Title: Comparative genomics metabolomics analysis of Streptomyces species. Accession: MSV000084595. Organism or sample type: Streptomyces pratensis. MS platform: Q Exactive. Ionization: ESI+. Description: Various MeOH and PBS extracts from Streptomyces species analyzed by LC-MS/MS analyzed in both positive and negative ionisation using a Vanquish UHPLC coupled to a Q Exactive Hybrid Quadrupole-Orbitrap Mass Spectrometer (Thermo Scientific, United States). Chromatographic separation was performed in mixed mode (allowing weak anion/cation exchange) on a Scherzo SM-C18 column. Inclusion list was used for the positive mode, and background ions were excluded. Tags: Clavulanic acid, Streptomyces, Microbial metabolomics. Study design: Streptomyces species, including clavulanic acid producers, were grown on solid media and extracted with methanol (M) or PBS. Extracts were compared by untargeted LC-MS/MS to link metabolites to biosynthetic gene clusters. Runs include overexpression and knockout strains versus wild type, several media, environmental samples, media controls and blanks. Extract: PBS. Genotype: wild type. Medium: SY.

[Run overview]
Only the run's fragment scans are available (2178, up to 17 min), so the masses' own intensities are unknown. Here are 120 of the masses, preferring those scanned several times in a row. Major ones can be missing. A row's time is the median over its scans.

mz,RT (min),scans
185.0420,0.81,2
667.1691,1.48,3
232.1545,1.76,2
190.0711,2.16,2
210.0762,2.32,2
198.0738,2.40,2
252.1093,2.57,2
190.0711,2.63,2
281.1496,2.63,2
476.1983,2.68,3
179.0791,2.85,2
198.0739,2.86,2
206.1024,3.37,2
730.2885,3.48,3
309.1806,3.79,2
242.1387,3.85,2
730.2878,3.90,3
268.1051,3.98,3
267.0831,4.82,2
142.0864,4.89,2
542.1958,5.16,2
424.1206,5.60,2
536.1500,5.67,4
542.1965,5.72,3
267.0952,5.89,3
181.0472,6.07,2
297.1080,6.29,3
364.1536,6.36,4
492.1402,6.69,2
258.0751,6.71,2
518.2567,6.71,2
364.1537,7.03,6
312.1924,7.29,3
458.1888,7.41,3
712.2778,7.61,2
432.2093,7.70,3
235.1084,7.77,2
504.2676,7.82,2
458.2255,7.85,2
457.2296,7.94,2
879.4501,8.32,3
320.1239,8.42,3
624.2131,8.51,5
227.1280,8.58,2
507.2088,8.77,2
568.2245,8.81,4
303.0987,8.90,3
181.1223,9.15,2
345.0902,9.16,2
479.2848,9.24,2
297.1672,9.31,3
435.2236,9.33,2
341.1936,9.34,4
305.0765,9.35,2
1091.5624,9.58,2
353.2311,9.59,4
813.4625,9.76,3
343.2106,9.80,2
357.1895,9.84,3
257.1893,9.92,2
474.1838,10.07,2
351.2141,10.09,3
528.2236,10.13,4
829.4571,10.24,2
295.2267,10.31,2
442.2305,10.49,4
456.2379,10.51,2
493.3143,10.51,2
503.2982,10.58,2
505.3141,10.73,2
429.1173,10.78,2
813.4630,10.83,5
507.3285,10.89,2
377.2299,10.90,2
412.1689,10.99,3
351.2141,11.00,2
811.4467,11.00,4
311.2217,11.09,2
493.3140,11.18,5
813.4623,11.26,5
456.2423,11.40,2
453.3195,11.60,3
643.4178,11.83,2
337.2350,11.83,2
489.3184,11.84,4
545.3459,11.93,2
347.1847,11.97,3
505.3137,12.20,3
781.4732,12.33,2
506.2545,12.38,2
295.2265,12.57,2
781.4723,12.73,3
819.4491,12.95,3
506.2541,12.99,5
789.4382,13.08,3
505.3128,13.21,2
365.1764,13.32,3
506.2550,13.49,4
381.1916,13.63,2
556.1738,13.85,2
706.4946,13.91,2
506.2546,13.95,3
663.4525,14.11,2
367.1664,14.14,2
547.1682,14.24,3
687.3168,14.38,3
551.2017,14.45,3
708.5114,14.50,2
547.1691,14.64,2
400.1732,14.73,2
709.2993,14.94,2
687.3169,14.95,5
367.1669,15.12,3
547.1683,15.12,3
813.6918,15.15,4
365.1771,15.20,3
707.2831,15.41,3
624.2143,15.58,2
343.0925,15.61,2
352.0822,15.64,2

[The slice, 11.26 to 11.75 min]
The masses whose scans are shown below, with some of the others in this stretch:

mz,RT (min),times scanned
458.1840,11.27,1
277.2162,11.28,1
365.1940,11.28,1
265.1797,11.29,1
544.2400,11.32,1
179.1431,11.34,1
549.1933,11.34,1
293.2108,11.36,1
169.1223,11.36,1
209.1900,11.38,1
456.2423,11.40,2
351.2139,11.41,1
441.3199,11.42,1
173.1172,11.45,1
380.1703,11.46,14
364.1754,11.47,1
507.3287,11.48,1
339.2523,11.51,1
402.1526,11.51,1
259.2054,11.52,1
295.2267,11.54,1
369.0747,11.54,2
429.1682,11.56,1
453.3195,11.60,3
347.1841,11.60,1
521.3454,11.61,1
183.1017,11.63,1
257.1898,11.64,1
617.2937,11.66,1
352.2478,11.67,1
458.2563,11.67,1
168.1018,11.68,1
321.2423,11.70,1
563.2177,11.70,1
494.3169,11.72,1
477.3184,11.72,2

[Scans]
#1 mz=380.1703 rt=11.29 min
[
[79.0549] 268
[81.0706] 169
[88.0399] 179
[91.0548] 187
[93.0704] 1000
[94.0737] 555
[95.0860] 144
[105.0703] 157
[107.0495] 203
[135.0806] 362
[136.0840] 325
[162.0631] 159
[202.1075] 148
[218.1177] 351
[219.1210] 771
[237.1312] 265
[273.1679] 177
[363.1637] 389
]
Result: Best ion formula, uncertain: C19H26NO7+.
Annotated peaks: 218.1177 C13H16NO2+; 202.1075 C9H16NO4+; 135.0806 C9H11O+; 107.0495 C7H7O+; 105.0703 C8H9+; 95.0860 C7H11+; 93.0704 C7H9+; 91.0548 C7H7+; 88.0399 C3H6NO2+; 81.0706 C6H9+; 79.0549 C6H7+

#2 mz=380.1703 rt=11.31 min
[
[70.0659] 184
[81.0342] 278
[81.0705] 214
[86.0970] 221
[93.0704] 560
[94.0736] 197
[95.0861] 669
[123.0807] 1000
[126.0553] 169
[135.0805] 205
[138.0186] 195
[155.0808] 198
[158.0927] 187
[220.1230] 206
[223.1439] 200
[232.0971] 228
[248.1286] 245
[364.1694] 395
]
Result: Composition C19H26NO7+; not identified further.
Annotated peaks: 248.1286 C14H18NO3+; 232.0971 C13H14NO3+; 138.0186 C6H4NO3+; 135.0805 C9H11O+; 126.0553 C6H8NO2+; 123.0807 C8H11O+; 95.0861 C7H11+; 93.0704 C7H9+; 86.0970 C5H12N+; 81.0705 C6H9+; 81.0342 C5H5O+; 70.0659 C4H8N+

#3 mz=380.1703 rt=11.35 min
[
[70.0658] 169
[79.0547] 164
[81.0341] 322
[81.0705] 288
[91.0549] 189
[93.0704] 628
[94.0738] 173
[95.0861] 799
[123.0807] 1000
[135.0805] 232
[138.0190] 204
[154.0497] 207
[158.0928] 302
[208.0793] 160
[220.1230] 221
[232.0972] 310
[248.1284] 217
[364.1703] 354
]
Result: Composition C19H26NO7+; not identified further.
Annotated peaks: 248.1284 C14H18NO3+; 232.0972 C13H14NO3+; 154.0497 C7H8NO3+; 138.0190 C6H4NO3+; 135.0805 C9H11O+; 123.0807 C8H11O+; 95.0861 C7H11+; 93.0704 C7H9+; 91.0549 C7H7+; 81.0705 C6H9+; 81.0341 C5H5O+; 79.0547 C6H7+; 70.0658 C4H8N+

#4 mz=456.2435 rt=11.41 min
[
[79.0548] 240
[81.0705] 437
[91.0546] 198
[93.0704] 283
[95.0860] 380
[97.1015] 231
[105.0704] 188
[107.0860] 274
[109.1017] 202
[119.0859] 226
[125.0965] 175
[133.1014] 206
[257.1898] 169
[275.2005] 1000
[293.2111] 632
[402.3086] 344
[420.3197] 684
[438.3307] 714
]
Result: Small ions: 133.1014 C10H13+, 125.0965 C8H13O+, 119.0859 C9H11+, 109.1017 C8H13+, 107.0860 C8H11+, 105.0704 C8H9+, 97.1015 C7H13+, 95.0860 C7H11+, 93.0704 C7H9+, 91.0546 C7H7+, 81.0705 C6H9+, 79.0548 C6H7+. Often a marker: 91.0546 (benzyl or tropylium); isomers are possible.

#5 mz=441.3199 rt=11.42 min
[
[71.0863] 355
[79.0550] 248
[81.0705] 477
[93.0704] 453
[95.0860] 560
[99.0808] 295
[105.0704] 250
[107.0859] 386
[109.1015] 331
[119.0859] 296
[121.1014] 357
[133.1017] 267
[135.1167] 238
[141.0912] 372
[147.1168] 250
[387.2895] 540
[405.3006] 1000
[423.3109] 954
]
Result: Mass differences fit H2O to 423.3109, 2 H2O to 405.3006, 3 H2O to 387.2895. Small ions: 147.1168 C11H15+, 141.0912 C8H13O2+, 135.1167 C10H15+, 133.1017 C10H13+, 121.1014 C9H13+, 119.0859 C9H11+, 109.1015 C8H13+, 107.0859 C8H11+, 105.0704 C8H9+, 99.0808 C6H11O+, 95.0860 C7H11+, 93.0704 C7H9+, 81.0705 C6H9+, 79.0550 C6H7+.

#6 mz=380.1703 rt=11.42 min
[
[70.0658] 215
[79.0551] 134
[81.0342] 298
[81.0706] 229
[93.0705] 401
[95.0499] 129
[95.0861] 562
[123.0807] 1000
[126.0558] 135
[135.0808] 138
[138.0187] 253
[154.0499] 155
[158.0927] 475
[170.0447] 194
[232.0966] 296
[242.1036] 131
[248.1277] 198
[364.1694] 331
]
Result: Composition C19H26NO7+; not identified further.
Annotated peaks: 248.1277 C14H18NO3+; 242.1036 C11H16NO5+; 232.0966 C13H14NO3+; 170.0447 C7H8NO4+; 154.0499 C7H8NO3+; 138.0187 C6H4NO3+; 135.0808 C9H11O+; 126.0558 C6H8NO2+; 123.0807 C8H11O+; 95.0861 C7H11+; 95.0499 C6H7O+; 93.0705 C7H9+; 81.0706 C6H9+; 81.0342 C5H5O+; 79.0551 C6H7+; 70.0658 C4H8N+

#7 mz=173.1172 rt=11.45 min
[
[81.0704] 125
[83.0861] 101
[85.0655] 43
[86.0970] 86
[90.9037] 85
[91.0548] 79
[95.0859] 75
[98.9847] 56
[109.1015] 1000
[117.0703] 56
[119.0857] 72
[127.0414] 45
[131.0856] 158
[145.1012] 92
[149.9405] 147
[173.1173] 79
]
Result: Likely formula C9H16O3 ([M+H]+, ion C9H17O3+).
Annotated peaks: 173.1173 C9H17O3+ precursor; 119.0857 C9H11+ (3 H2O lost); 109.1015 C8H13+ (CH2O2 + H2O lost); 95.0859 C7H11+ (C2H6O3 lost); 91.0548 C7H7+; 85.0655 C5H9O+ (C4H8O2 lost); 83.0861 C6H11+ (C3H6O3 lost); 81.0704 C6H9+ (C3H8O3 lost)

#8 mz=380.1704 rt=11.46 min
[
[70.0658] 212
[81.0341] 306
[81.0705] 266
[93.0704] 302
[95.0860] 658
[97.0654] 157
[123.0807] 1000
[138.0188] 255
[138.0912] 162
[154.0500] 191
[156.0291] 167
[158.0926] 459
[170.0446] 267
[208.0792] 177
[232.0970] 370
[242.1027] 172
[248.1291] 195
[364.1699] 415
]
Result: Composition C19H26NO7+; not identified further.
Annotated peaks: 248.1291 C14H18NO3+; 242.1027 C11H16NO5+; 232.0970 C13H14NO3+; 170.0446 C7H8NO4+; 156.0291 C6H6NO4+; 154.0500 C7H8NO3+; 138.0912 C8H12NO+; 138.0188 C6H4NO3+; 123.0807 C8H11O+; 97.0654 C6H9O+; 95.0860 C7H11+; 93.0704 C7H9+; 81.0705 C6H9+; 81.0341 C5H5O+; 70.0658 C4H8N+

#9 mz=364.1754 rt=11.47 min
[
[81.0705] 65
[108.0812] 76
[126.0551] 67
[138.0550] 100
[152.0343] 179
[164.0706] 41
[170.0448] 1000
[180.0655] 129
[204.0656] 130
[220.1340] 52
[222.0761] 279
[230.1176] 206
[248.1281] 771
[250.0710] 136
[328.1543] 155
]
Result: Composition C19H26NO6+; not identified further.
Annotated peaks: 328.1543 C19H22NO4+ (2 H2O lost); 250.0710 C12H12NO5+; 248.1281 C14H18NO3+; 230.1176 C14H16NO2+; 222.0761 C11H12NO4+; 220.1340 C13H18NO2+; 204.0656 C11H10NO3+; 180.0655 C9H10NO3+; 170.0448 C7H8NO4+; 164.0706 C9H10NO2+; 152.0343 C7H6NO3+; 138.0550 C7H8NO2+; 126.0551 C6H8NO2+; 108.0812 C7H10N+; 81.0705 C6H9+

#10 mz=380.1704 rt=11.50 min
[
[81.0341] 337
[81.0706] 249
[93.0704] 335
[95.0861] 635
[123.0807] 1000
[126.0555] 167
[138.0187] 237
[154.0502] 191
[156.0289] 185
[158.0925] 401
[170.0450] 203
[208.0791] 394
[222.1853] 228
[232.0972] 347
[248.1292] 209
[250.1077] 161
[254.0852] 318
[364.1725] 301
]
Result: Composition C19H26NO7+; not identified further.
Annotated peaks: 250.1077 C13H16NO4+; 248.1292 C14H18NO3+; 232.0972 C13H14NO3+; 170.0450 C7H8NO4+; 156.0289 C6H6NO4+; 154.0502 C7H8NO3+; 138.0187 C6H4NO3+; 126.0555 C6H8NO2+; 123.0807 C8H11O+; 95.0861 C7H11+; 93.0704 C7H9+; 81.0706 C6H9+; 81.0341 C5H5O+

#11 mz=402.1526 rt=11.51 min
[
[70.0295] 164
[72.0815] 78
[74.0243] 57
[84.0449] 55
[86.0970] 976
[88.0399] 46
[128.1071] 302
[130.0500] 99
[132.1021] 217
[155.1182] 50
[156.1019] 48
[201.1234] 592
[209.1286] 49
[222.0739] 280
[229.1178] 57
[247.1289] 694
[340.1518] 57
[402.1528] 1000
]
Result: Composition C19H25NNaO7+; not identified further. Another ion of the same compound would help confirm this.
Annotated peaks: 402.1528 C19H25NNaO7+ precursor; 340.1518 C18H23NNaO4+ (CH2O3 lost); 222.0739 C9H13NNaO4+; 156.1019 C8H14NO2+; 132.1021 C6H14NO2+; 130.0500 C5H8NO3+; 128.1071 C7H14NO+; 88.0399 C3H6NO2+; 86.0970 C5H12N+; 84.0449 C4H6NO+; 74.0243 C2H4NO2+; 72.0815 C4H10N+; 70.0295 C3H4NO+

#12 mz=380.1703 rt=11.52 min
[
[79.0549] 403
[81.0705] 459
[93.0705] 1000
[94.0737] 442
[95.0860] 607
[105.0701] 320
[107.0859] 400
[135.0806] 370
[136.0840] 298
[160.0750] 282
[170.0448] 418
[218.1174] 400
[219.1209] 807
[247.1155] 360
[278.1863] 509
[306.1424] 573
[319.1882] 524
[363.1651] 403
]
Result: Composition C19H26NO7+; not identified further.
Annotated peaks: 218.1174 C13H16NO2+; 170.0448 C7H8NO4+; 135.0806 C9H11O+; 107.0859 C8H11+; 105.0701 C8H9+; 95.0860 C7H11+; 93.0705 C7H9+; 81.0705 C6H9+; 79.0549 C6H7+

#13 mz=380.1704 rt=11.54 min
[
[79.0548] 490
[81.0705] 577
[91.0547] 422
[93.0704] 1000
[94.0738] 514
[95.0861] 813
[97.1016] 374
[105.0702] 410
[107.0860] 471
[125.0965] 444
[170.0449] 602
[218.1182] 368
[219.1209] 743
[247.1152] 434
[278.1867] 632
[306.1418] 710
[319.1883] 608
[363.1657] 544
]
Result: Composition C19H26NO7+; not identified further.
Annotated peaks: 218.1182 C13H16NO2+; 170.0449 C7H8NO4+; 125.0965 C8H13O+; 107.0860 C8H11+; 105.0702 C8H9+; 97.1016 C7H13+; 95.0861 C7H11+; 93.0704 C7H9+; 91.0547 C7H7+; 81.0705 C6H9+; 79.0548 C6H7+

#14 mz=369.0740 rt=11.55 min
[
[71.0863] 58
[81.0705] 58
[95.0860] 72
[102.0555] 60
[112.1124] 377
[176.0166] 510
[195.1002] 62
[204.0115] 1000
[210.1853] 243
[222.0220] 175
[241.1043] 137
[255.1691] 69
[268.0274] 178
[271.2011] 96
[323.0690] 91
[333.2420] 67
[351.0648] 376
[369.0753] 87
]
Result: Mass differences fit H2O to 351.0648. Small ions: 112.1124 C7H14N+, 102.0555 C4H8NO2+, 95.0860 C7H11+, 81.0705 C6H9+.

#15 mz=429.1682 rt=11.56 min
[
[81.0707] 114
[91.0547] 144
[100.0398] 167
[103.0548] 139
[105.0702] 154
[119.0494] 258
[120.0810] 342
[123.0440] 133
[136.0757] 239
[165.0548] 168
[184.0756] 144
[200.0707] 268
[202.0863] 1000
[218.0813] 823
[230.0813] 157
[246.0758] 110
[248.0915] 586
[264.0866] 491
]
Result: Small ions: 136.0757 C8H10NO+, 123.0440 C7H7O2+, 120.0810 C8H10N+, 105.0702 C8H9+, 103.0548 C8H7+, 100.0398 C4H6NO2+, 91.0547 C7H7+. Often a marker: 136.0757 (tyrosine immonium), 120.0810 (phenylalanine immonium); isomers are possible. Candidate ion formulas, none certain: C19H29N2O7S+ 0.09.

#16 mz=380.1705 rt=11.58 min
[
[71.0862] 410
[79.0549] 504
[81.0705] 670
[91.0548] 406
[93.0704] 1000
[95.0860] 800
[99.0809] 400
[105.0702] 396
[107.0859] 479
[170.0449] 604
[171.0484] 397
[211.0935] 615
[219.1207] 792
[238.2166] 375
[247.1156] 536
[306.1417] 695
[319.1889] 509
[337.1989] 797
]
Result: Composition C19H26NO7+; not identified further.
Annotated peaks: 170.0449 C7H8NO4+; 107.0859 C8H11+; 105.0702 C8H9+; 99.0809 C6H11O+; 95.0860 C7H11+; 93.0704 C7H9+; 91.0548 C7H7+; 81.0705 C6H9+; 79.0549 C6H7+; 71.0862 C5H11+

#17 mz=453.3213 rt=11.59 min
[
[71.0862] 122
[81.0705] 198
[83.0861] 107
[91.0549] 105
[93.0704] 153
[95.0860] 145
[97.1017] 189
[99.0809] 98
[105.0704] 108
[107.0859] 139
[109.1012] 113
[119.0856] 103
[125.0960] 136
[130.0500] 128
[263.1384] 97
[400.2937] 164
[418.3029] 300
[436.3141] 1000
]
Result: Likely formula C26H44O6 ([M+H]+, ion C26H45O6+). A better scan would help confirm this.
Annotated peaks: 125.0960 C8H13O+; 119.0856 C9H11+; 109.1012 C8H13+; 107.0859 C8H11+; 105.0704 C8H9+; 99.0809 C6H11O+; 97.1017 C7H13+; 95.0860 C7H11+; 93.0704 C7H9+; 91.0549 C7H7+; 83.0861 C6H11+; 81.0705 C6H9+; 71.0862 C5H11+

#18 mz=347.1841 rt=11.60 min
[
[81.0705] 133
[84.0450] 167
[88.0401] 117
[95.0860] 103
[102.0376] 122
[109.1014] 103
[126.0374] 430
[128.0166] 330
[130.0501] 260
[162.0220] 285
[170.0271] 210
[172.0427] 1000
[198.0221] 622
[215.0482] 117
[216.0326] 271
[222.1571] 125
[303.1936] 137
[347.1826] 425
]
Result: Small ions: 130.0501 C5H8NO3+, 109.1014 C8H13+, 95.0860 C7H11+, 84.0450 C4H6NO+, 81.0705 C6H9+. Often a marker: 84.0450 (glutamate or glutamine fragment); isomers are possible.

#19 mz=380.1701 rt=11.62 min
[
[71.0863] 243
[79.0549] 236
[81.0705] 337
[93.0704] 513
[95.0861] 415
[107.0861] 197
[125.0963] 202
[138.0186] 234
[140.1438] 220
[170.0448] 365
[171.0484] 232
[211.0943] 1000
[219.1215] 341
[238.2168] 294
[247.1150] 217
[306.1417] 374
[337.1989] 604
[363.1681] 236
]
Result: Composition C19H26NO7+; not identified further.
Annotated peaks: 363.1681 C19H25NO6+•; 170.0448 C7H8NO4+; 140.1438 C9H18N+; 138.0186 C6H4NO3+; 125.0963 C8H13O+; 107.0861 C8H11+; 95.0861 C7H11+; 93.0704 C7H9+; 81.0705 C6H9+; 79.0549 C6H7+; 71.0863 C5H11+

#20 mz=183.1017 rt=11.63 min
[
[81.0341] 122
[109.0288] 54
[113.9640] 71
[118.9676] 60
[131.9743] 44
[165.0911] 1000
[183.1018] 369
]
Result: Likely formula C10H14O3 ([M+H]+, ion C10H15O3+).
Annotated peaks: 183.1018 C10H15O3+ precursor; 165.0911 C10H13O2+ (H2O lost); 109.0288 C6H5O2+ (C4H10O lost); 81.0341 C5H5O+

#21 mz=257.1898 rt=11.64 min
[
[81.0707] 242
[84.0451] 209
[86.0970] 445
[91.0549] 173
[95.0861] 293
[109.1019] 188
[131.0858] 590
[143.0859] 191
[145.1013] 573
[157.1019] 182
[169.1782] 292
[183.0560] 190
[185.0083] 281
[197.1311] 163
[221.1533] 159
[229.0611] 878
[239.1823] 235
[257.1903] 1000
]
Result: Small ions: 157.1019 C12H13+, 145.1013 C11H13+, 143.0859 C11H11+, 131.0858 C10H11+, 109.1019 C8H13+, 95.0861 C7H11+, 91.0549 C7H7+. Often a marker: 91.0549 (benzyl or tropylium); isomers are possible.

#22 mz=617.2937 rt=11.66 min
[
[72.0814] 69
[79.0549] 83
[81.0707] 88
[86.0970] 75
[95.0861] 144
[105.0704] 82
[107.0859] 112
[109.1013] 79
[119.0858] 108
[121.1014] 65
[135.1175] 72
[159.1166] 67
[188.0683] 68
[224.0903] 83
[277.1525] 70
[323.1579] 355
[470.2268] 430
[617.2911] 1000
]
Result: Small ions: 159.1166 C12H15+, 135.1175 C10H15+, 121.1014 C9H13+, 119.0858 C9H11+, 109.1013 C8H13+, 107.0859 C8H11+, 105.0704 C8H9+, 95.0861 C7H11+, 86.0970 C5H12N+, 79.0549 C6H7+, 72.0814 C4H10N+. Often a marker: 86.0970 (leucine or isoleucine immonium); isomers are possible.

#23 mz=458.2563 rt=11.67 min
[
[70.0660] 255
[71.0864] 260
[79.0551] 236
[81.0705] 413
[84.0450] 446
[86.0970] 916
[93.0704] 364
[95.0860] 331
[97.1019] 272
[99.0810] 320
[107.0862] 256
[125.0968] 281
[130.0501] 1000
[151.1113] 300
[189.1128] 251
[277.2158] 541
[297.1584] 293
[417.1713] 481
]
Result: Small ions: 130.0501 C5H8NO3+, 125.0968 C8H13O+, 107.0862 C8H11+, 99.0810 C6H11O+, 97.1019 C7H13+, 95.0860 C7H11+, 93.0704 C7H9+, 86.0970 C5H12N+, 84.0450 C4H6NO+, 81.0705 C6H9+. Often a marker: 86.0970 (leucine or isoleucine immonium), 84.0450 (glutamate or glutamine fragment); isomers are possible. Candidate ion formulas, none certain: C23H40NO6S+ 0.35.

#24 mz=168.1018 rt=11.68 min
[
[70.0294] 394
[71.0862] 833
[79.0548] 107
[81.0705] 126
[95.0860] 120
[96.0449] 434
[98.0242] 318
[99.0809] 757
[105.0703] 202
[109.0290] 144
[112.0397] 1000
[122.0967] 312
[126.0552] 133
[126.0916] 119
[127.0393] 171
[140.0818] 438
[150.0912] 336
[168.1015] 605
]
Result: Composition C9H14NO2+; not identified further.
Annotated peaks: 168.1015 C9H14NO2+ precursor; 150.0912 C9H12NO+ (H2O lost); 126.0916 C7H12NO+ (C2H2O lost); 126.0552 C6H8NO2+ (C3H6 lost); 122.0967 C8H12N+ (CH2O2 lost); 112.0397 C5H6NO2+ (C4H8 lost); 109.0290 C6H5O2+ (C3H9N lost); 105.0703 C8H9+ (CH5NO2 lost); 99.0809 C6H11O+ (C3H3NO lost); 98.0242 C4H4NO2+ (C5H10 lost); 96.0449 C5H6NO+ (C4H8O lost); 95.0860 C7H11+ (C2H3NO2 lost); 81.0705 C6H9+ (C3H5NO2 lost); 79.0548 C6H7+ (C3H7NO2 lost); 71.0862 C5H11+ (C4H3NO2 lost); 70.0294 C3H4NO+ (C6H10O lost)

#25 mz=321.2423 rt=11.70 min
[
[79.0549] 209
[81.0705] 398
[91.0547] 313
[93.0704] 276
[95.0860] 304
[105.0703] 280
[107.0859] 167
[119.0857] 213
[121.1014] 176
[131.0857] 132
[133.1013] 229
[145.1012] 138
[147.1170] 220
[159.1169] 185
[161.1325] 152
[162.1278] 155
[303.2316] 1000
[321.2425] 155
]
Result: Composition C20H33O3+; not identified further.
Annotated peaks: 321.2425 C20H33O3+ precursor; 303.2316 C20H31O2+ (H2O lost); 161.1325 C12H17+; 159.1169 C12H15+; 147.1170 C11H15+; 145.1012 C11H13+; 133.1013 C10H13+; 131.0857 C10H11+; 121.1014 C9H13+; 119.0857 C9H11+; 107.0859 C8H11+; 105.0703 C8H9+; 95.0860 C7H11+; 93.0704 C7H9+; 91.0547 C7H7+; 81.0705 C6H9+; 79.0549 C6H7+

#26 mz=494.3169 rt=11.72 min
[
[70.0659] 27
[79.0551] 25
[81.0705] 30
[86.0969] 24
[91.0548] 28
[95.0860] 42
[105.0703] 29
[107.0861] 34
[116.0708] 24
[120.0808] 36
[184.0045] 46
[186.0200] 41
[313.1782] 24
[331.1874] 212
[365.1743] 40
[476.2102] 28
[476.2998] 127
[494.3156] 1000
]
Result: Small ions: 120.0808 C8H10N+, 116.0708 C5H10NO2+, 107.0861 C8H11+, 105.0703 C8H9+, 95.0860 C7H11+, 91.0548 C7H7+, 86.0969 C5H12N+, 81.0705 C6H9+. Often a marker: 120.0808 (phenylalanine immonium); isomers are possible.

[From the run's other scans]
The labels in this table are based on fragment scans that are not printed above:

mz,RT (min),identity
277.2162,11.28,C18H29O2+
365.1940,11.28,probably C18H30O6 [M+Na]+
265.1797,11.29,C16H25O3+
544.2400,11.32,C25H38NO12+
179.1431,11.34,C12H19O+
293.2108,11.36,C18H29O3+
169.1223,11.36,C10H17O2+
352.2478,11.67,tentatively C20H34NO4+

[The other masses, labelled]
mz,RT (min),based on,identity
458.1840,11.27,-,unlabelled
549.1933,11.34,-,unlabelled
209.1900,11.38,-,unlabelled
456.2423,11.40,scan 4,unlabelled
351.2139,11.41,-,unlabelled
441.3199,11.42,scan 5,unlabelled
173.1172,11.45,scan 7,probably C9H16O3 [M+H]+
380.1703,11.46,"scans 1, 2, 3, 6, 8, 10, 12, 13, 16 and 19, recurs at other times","tentatively C19H26NO7+ (perhaps background, or a peak's tail)"
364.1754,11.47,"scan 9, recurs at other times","C19H26NO6+ (perhaps background, or a peak's tail)"
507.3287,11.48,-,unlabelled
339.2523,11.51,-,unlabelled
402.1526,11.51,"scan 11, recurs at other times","probably C19H25NNaO7+ (perhaps background, or a peak's tail)"
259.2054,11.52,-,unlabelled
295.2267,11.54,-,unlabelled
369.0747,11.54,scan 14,unlabelled
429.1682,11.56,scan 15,unlabelled
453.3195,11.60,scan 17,probably C26H44O6 [M+H]+
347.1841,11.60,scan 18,unlabelled
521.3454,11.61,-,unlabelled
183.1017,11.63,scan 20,probably C10H14O3 [M+H]+
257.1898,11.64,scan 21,unlabelled
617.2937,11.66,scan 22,unlabelled
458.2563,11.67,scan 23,unlabelled
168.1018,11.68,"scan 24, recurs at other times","C9H14NO2+ (perhaps background, or a peak's tail)"
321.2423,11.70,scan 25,C20H33O3+
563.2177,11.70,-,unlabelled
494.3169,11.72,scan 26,unlabelled
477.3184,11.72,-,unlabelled